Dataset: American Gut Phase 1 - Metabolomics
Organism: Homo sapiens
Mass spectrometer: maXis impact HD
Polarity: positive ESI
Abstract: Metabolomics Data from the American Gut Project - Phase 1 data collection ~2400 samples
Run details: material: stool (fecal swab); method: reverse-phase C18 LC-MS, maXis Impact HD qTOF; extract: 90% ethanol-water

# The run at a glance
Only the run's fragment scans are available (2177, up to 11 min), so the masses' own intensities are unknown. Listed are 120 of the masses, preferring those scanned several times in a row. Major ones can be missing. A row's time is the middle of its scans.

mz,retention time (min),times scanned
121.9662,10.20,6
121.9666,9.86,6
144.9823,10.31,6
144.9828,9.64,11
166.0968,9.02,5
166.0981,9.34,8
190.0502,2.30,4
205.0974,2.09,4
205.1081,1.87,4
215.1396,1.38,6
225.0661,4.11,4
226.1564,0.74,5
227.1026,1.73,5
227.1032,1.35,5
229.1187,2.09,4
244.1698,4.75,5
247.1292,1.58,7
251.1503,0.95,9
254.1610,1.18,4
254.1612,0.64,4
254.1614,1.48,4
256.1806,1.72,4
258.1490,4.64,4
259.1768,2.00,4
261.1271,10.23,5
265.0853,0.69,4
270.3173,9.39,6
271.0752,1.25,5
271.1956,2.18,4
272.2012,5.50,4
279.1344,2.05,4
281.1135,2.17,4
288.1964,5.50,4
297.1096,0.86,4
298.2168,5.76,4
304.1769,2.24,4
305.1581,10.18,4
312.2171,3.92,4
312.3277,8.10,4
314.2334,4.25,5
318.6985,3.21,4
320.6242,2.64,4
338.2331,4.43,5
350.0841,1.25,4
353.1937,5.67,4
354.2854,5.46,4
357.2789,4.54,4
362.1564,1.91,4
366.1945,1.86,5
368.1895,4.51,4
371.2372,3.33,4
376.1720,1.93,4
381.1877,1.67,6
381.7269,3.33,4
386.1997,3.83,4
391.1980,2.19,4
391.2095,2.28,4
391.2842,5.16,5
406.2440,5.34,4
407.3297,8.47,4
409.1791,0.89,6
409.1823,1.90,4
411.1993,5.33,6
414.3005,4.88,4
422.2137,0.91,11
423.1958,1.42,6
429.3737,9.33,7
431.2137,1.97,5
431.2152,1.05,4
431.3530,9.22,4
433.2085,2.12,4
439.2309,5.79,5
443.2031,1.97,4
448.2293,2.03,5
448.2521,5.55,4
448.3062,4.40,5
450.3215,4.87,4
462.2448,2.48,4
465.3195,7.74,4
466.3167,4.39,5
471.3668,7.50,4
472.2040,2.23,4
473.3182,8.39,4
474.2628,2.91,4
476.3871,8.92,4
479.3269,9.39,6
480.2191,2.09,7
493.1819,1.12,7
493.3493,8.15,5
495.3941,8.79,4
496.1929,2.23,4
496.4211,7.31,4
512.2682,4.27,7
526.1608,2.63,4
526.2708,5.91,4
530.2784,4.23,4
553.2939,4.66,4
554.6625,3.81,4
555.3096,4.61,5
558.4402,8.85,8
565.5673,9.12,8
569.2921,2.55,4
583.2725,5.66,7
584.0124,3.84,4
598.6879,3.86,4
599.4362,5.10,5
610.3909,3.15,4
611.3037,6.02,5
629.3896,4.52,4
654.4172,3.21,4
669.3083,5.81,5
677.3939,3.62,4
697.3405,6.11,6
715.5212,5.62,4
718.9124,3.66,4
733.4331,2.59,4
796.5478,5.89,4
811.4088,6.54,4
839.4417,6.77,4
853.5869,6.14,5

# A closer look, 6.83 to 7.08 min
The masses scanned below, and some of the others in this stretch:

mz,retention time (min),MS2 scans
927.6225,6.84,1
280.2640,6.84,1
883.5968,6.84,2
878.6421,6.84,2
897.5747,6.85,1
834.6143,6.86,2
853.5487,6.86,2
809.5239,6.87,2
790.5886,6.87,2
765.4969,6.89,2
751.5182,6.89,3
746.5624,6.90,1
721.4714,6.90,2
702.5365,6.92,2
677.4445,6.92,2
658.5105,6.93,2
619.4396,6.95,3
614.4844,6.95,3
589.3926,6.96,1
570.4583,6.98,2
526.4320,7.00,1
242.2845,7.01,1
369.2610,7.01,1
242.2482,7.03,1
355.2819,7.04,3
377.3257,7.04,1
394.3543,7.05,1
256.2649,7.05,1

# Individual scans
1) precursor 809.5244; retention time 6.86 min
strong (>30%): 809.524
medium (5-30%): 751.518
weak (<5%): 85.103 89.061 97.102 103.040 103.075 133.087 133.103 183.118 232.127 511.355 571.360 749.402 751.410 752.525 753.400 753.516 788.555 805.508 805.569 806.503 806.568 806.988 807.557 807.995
[M+Na]+ of C39H78O15; a weak lead is CCCCCCCCCCCCCOCCOCCOCCOCCOCCOCCOCCOCCOCCOCCOCCOCCOCC(=O)O or something close to it.

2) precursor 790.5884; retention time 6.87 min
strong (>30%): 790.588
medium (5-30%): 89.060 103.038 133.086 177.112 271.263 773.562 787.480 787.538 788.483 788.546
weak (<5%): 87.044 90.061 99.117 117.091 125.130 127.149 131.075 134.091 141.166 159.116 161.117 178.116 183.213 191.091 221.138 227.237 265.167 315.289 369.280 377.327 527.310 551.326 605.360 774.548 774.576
Ion C39H84NO14+, likely [M+NH4]+ of C39H80O14; structure open.
Peak formulas, by exact mass:
  87.044 C4H7O2+
  89.060 C4H9O2+
  99.117 C7H15+
  117.091 C6H13O2+
  127.149 C9H19+
  161.117 C8H17O3+
  177.112 C8H17O4+
  191.091 C8H15O5+
  221.138 C10H21O5+
  227.237 C15H31O+
  265.167 C15H23NO3+•
  271.263 C17H35O2+
  315.289 C19H39O3+
  369.280 C25H37O2+
  377.327 C21H45O5+
  773.562 C39H81O14+
  790.588 C39H84NO14+ precursor
Chance of each structure for C39H80O14 [M+NH4]+:
  CCCCCCCCCCCCCOCCOCCOCCOCCOCCOCCOCCOCCOCCOCCOCCOCCOCCO (35%)
  something else (65%)

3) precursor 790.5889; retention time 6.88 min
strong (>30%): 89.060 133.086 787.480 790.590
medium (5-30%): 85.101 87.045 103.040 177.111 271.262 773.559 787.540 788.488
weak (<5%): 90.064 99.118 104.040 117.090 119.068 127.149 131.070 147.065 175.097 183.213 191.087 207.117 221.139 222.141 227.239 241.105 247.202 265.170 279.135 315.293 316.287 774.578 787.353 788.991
Ion formula C39H84NO14+; adduct and structure open.
Peak formulas, by exact mass:
  85.101 C6H13+
  87.045 C4H7O2+
  89.060 C4H9O2+
  99.118 C7H15+
  103.040 C4H7O3+
  127.149 C9H19+
  131.070 C6H11O3+
  147.065 C6H11O4+
  175.097 C8H15O4+
  207.117 C16H15+
  221.139 C10H21O5+
  315.293 C22H37N+•
  790.590 C39H84NO14+ precursor

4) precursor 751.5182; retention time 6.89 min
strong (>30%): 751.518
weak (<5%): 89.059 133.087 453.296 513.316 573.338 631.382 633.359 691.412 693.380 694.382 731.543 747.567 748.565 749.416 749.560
Tentative composition C37H76NaO13+. Another ion of the same compound would help confirm this.

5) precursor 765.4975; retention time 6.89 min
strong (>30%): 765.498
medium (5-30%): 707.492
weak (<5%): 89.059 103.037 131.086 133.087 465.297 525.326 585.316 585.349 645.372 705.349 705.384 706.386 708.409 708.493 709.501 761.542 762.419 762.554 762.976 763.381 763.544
Ion C37H74NaO14+, likely [M+Na]+ of C37H74O14; structure open. Another ion of the same compound would help confirm this.
Peak formulas, by exact mass:
  89.059 C4H9O2+
  131.086 C10H11+
  585.349 C27H53O13+
  707.492 C35H72NaO12+
  765.498 C37H74NaO14+ precursor

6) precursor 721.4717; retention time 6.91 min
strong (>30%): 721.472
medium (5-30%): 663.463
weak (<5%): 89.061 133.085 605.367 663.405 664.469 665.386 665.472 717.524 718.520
Tentative composition C35H70NaO13+. Another ion of the same compound would help confirm this.

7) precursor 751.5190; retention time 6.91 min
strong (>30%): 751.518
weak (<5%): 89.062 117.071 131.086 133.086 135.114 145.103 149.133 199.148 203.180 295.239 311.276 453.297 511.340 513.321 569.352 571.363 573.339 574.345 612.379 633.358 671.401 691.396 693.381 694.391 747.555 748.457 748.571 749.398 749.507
Tentative composition C37H76NaO13+. Another ion of the same compound would help confirm this.

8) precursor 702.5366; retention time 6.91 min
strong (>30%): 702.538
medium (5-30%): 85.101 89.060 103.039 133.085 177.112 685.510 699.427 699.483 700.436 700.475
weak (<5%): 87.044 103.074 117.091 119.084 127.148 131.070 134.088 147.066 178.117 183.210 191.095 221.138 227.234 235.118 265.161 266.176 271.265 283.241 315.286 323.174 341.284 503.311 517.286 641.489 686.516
[M+NH4]+ of C35H72O12; a weak lead is CCCCCCCCCCCCCOCCOCCOCCOCCOCCOCCOCCOCCOCCOCCOCCO or something close to it.
Peak formulas, by exact mass:
  85.101 C6H13+
  87.044 C4H7O2+
  89.060 C4H9O2+
  103.039 C4H7O3+
  117.091 C6H13O2+
  127.148 C9H19+
  131.070 C6H11O3+
  147.066 C6H11O4+
  177.112 C8H17O4+
  221.138 C10H21O5+
  235.118 C10H19O6+
  266.176 C15H24NO3+
  341.284 C24H37O+
  685.510 C35H73O12+
  702.538 C35H76NO12+ precursor
Chance of each structure for C35H72O12 [M+NH4]+:
  CCCCCCCCCCCCCOCCOCCOCCOCCOCCOCCOCCOCCOCCOCCOCCO (41%)
  CC(C)CCCCCCCCCCOCCOCCOCCOCCOCCOCCOCCOCCOCCOCCOCCO (7%)
  something else (52%)

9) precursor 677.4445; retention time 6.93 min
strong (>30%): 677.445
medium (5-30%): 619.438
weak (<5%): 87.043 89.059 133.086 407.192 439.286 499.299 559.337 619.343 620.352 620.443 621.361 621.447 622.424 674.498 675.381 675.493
Ion formula C33H66NaO12+; adduct and structure open. Another ion of the same compound would help confirm this.

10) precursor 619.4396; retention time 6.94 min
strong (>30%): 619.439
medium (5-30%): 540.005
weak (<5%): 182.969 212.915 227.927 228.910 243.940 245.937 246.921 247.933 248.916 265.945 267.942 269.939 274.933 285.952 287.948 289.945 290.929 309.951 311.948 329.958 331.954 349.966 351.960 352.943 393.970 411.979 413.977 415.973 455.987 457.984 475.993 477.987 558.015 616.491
Tentative composition C31H64NaO10+. Another ion of the same compound would help confirm this.

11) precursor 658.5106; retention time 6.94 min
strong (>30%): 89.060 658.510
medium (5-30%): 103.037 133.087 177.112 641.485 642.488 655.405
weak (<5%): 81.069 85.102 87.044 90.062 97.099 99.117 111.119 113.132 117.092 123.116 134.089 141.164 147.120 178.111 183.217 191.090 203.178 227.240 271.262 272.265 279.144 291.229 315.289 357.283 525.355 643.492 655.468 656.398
[M+NH4]+ of C33H68O11; a weak lead is C13-Alcohol-10-ethoxylate, CCCCCCCCCCCCCOCCOCCOCCOCCOCCOCCOCCOCCOCCOCCO or something close to it. A better scan would help confirm this.
Peak formulas, by exact mass:
  81.069 C6H9+
  85.102 C6H13+
  87.044 C4H7O2+
  89.060 C4H9O2+
  99.117 C7H15+
  117.092 C6H13O2+
  141.164 C10H21+
  177.112 C8H17O4+
  279.144 C12H23O7+
  315.289 C19H39O3+
  641.485 C33H69O11+
  658.510 C33H72NO11+ precursor
Chance of each structure for C33H68O11 [M+NH4]+:
  C13-Alcohol-10-ethoxylate, CCCCCCCCCCCCCOCCOCCOCCOCCOCCOCCOCCOCCOCCOCCO (31%)
  something else (69%)

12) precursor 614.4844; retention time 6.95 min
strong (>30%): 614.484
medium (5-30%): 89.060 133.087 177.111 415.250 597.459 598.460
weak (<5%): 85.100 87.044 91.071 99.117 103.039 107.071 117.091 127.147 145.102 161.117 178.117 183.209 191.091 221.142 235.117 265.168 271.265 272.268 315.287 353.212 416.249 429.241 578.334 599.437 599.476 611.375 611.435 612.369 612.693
[M+NH4]+ of C31H64O10; a weak lead is CCCCCCCCCCCCCOCCOCCOCCOCCOCCOCCOCCOCCOCCO or something close to it.
Peak formulas, by exact mass:
  87.044 C4H7O2+
  89.060 C4H9O2+
  99.117 C7H15+
  103.039 C4H7O3+
  107.071 C4H11O3+
  117.091 C6H13O2+
  127.147 C9H19+
  191.091 C8H15O5+
  271.265 C17H35O2+
  416.249 C17H38NO10+
  597.459 C31H65O10+
  614.484 C31H68NO10+ precursor
Chance of each structure for C31H64O10 [M+NH4]+:
  CCCCCCCCCCCCCOCCOCCOCCOCCOCCOCCOCCOCCOCCO (37%)
  CC(C)CCCCCCCCCCOCCOCCOCCOCCOCCOCCOCCOCCOCCO (6%)
  CCCCCCCCCCC(C)COCCOCCOCCOCCOCCOCCOCCOCCOCCO (4%)
  something else (53%)

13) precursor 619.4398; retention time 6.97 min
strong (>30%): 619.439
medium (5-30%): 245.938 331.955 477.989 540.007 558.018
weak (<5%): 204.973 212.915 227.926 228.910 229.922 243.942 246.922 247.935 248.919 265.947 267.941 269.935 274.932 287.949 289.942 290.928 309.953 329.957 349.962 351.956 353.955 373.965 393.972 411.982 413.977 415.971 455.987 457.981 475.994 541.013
Comes out with scan 12, and together they fit one molecule, C31H64O10, as [M+NH4]+ there and [M+Na]+ here. So this ion is probably C31H64NaO10+.

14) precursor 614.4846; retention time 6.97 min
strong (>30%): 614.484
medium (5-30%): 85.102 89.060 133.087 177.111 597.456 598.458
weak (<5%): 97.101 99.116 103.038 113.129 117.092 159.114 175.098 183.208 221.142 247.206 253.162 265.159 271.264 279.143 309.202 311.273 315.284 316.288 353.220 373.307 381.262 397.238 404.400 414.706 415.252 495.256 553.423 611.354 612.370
Ion formula C31H68NO10+; adduct and structure open. A better scan would help confirm this.

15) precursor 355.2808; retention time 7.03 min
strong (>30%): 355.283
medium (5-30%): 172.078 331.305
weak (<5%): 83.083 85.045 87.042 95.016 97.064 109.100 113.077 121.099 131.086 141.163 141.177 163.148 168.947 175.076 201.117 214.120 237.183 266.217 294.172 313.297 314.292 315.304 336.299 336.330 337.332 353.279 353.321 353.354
Tentative composition C19H40NaO4+. Another ion of the same compound would help confirm this.

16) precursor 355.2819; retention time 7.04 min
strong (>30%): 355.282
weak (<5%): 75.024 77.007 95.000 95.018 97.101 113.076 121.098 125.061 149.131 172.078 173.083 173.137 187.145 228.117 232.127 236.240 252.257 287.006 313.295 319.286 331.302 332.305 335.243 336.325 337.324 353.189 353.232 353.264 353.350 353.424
Ion formula C19H40NaO4+; adduct and structure open. Another ion of the same compound would help confirm this.

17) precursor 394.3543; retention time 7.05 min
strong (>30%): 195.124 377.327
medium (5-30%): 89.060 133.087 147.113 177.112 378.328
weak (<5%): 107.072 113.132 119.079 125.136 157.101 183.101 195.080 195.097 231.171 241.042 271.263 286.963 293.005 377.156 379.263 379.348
Ion C21H48NO5+, likely [M+NH4]+ of C21H44O5; structure open.
Peak formulas, by exact mass:
  195.124 C8H19O5+
  377.327 C21H45O5+
Chance of each structure for C21H44O5 [M+NH4]+:
  2-[2-[2-(2-tridecoxyethoxy)ethoxy]ethoxy]ethanol, CCCCCCCCCCCCCOCCOCCOCCOCCO (24%)
  2-[2-[2-[2-(11-methyldodecoxy)ethoxy]ethoxy]ethoxy]ethanol, CC(C)CCCCCCCCCCOCCOCCOCCOCCO (10%)
  CCCCCCCCCC(C)CCOCCOCCOCCOCCO (in silico) (3%)
  something else (63%)

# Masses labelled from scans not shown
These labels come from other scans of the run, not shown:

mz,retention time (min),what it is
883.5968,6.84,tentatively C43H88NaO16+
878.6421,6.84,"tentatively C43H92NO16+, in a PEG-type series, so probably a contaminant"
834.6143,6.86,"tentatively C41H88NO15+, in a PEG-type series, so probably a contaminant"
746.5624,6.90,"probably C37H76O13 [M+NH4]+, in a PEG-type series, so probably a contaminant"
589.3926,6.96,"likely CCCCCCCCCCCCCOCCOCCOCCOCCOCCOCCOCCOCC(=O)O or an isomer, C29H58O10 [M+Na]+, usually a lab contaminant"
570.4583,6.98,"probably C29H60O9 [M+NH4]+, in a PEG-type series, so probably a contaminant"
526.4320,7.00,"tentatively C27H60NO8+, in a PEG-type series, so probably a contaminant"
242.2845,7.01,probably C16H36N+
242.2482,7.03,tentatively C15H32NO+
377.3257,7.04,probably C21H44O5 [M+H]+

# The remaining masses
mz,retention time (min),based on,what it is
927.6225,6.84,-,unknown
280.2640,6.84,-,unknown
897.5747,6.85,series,"likely a PEG-type polymer or detergent, one of a series 44.026 Da apart in neutral mass"
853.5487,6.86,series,"likely a PEG-type polymer or detergent, one of a series 44.026 Da apart in neutral mass"
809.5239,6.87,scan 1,"tentatively CCCCCCCCCCCCCOCCOCCOCCOCCOCCOCCOCCOCCOCCOCCOCCOCCOCC(=O)O or an isomer, C39H78O15 [M+Na]+, usually a lab contaminant"
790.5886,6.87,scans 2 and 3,"probably C39H80O14 [M+NH4]+, in a PEG-type series, so probably a contaminant"
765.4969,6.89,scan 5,"probably C37H74O14 [M+Na]+, in a PEG-type series, so probably a contaminant"
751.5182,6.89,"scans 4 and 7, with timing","probably [M+Na]+ of the molecule that gives 746.5624 (C37H76O13), in a PEG-type series, so probably a contaminant"
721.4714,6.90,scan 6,"tentatively C35H70NaO13+, in a PEG-type series, so probably a contaminant"
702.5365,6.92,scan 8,"tentatively CCCCCCCCCCCCCOCCOCCOCCOCCOCCOCCOCCOCCOCCOCCOCCO or an isomer, C35H72O12 [M+NH4]+, usually a lab contaminant"
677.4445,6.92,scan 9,"probably C33H66NaO12+, in a PEG-type series, so probably a contaminant"
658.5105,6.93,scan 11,"tentatively C13-Alcohol-10-ethoxylate or an isomer, C33H68O11 [M+NH4]+, usually a lab contaminant"
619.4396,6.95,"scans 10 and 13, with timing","probably [M+Na]+ of the molecule that gives 614.4844 (tentatively CCCCCCCCCCCCCOCCOCCOCCOCCOCCOCCOCCOCCOCCO or an isomer), usually a lab contaminant"
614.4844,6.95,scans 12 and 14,"tentatively CCCCCCCCCCCCCOCCOCCOCCOCCOCCOCCOCCOCCOCCO or an isomer, C31H64O10 [M+NH4]+, usually a lab contaminant"
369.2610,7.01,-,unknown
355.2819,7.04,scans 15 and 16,tentatively C19H40NaO4+
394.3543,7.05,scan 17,probably C21H44O5 [M+NH4]+
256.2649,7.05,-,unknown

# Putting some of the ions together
- At 6.90 min, 2 masses probably come from one molecule, C37H76O13, in a PEG-type series, so probably a contaminant: 746.5624 [M+NH4]+ and 751.5182 [M+Na]+.
- At 6.95 min, 2 masses probably come from one molecule, tentatively CCCCCCCCCCCCCOCCOCCOCCOCCOCCOCCOCCOCCOCCO or an isomer (C31H64O10), usually a lab contaminant: 614.4844 [M+NH4]+ and 619.4396 [M+Na]+.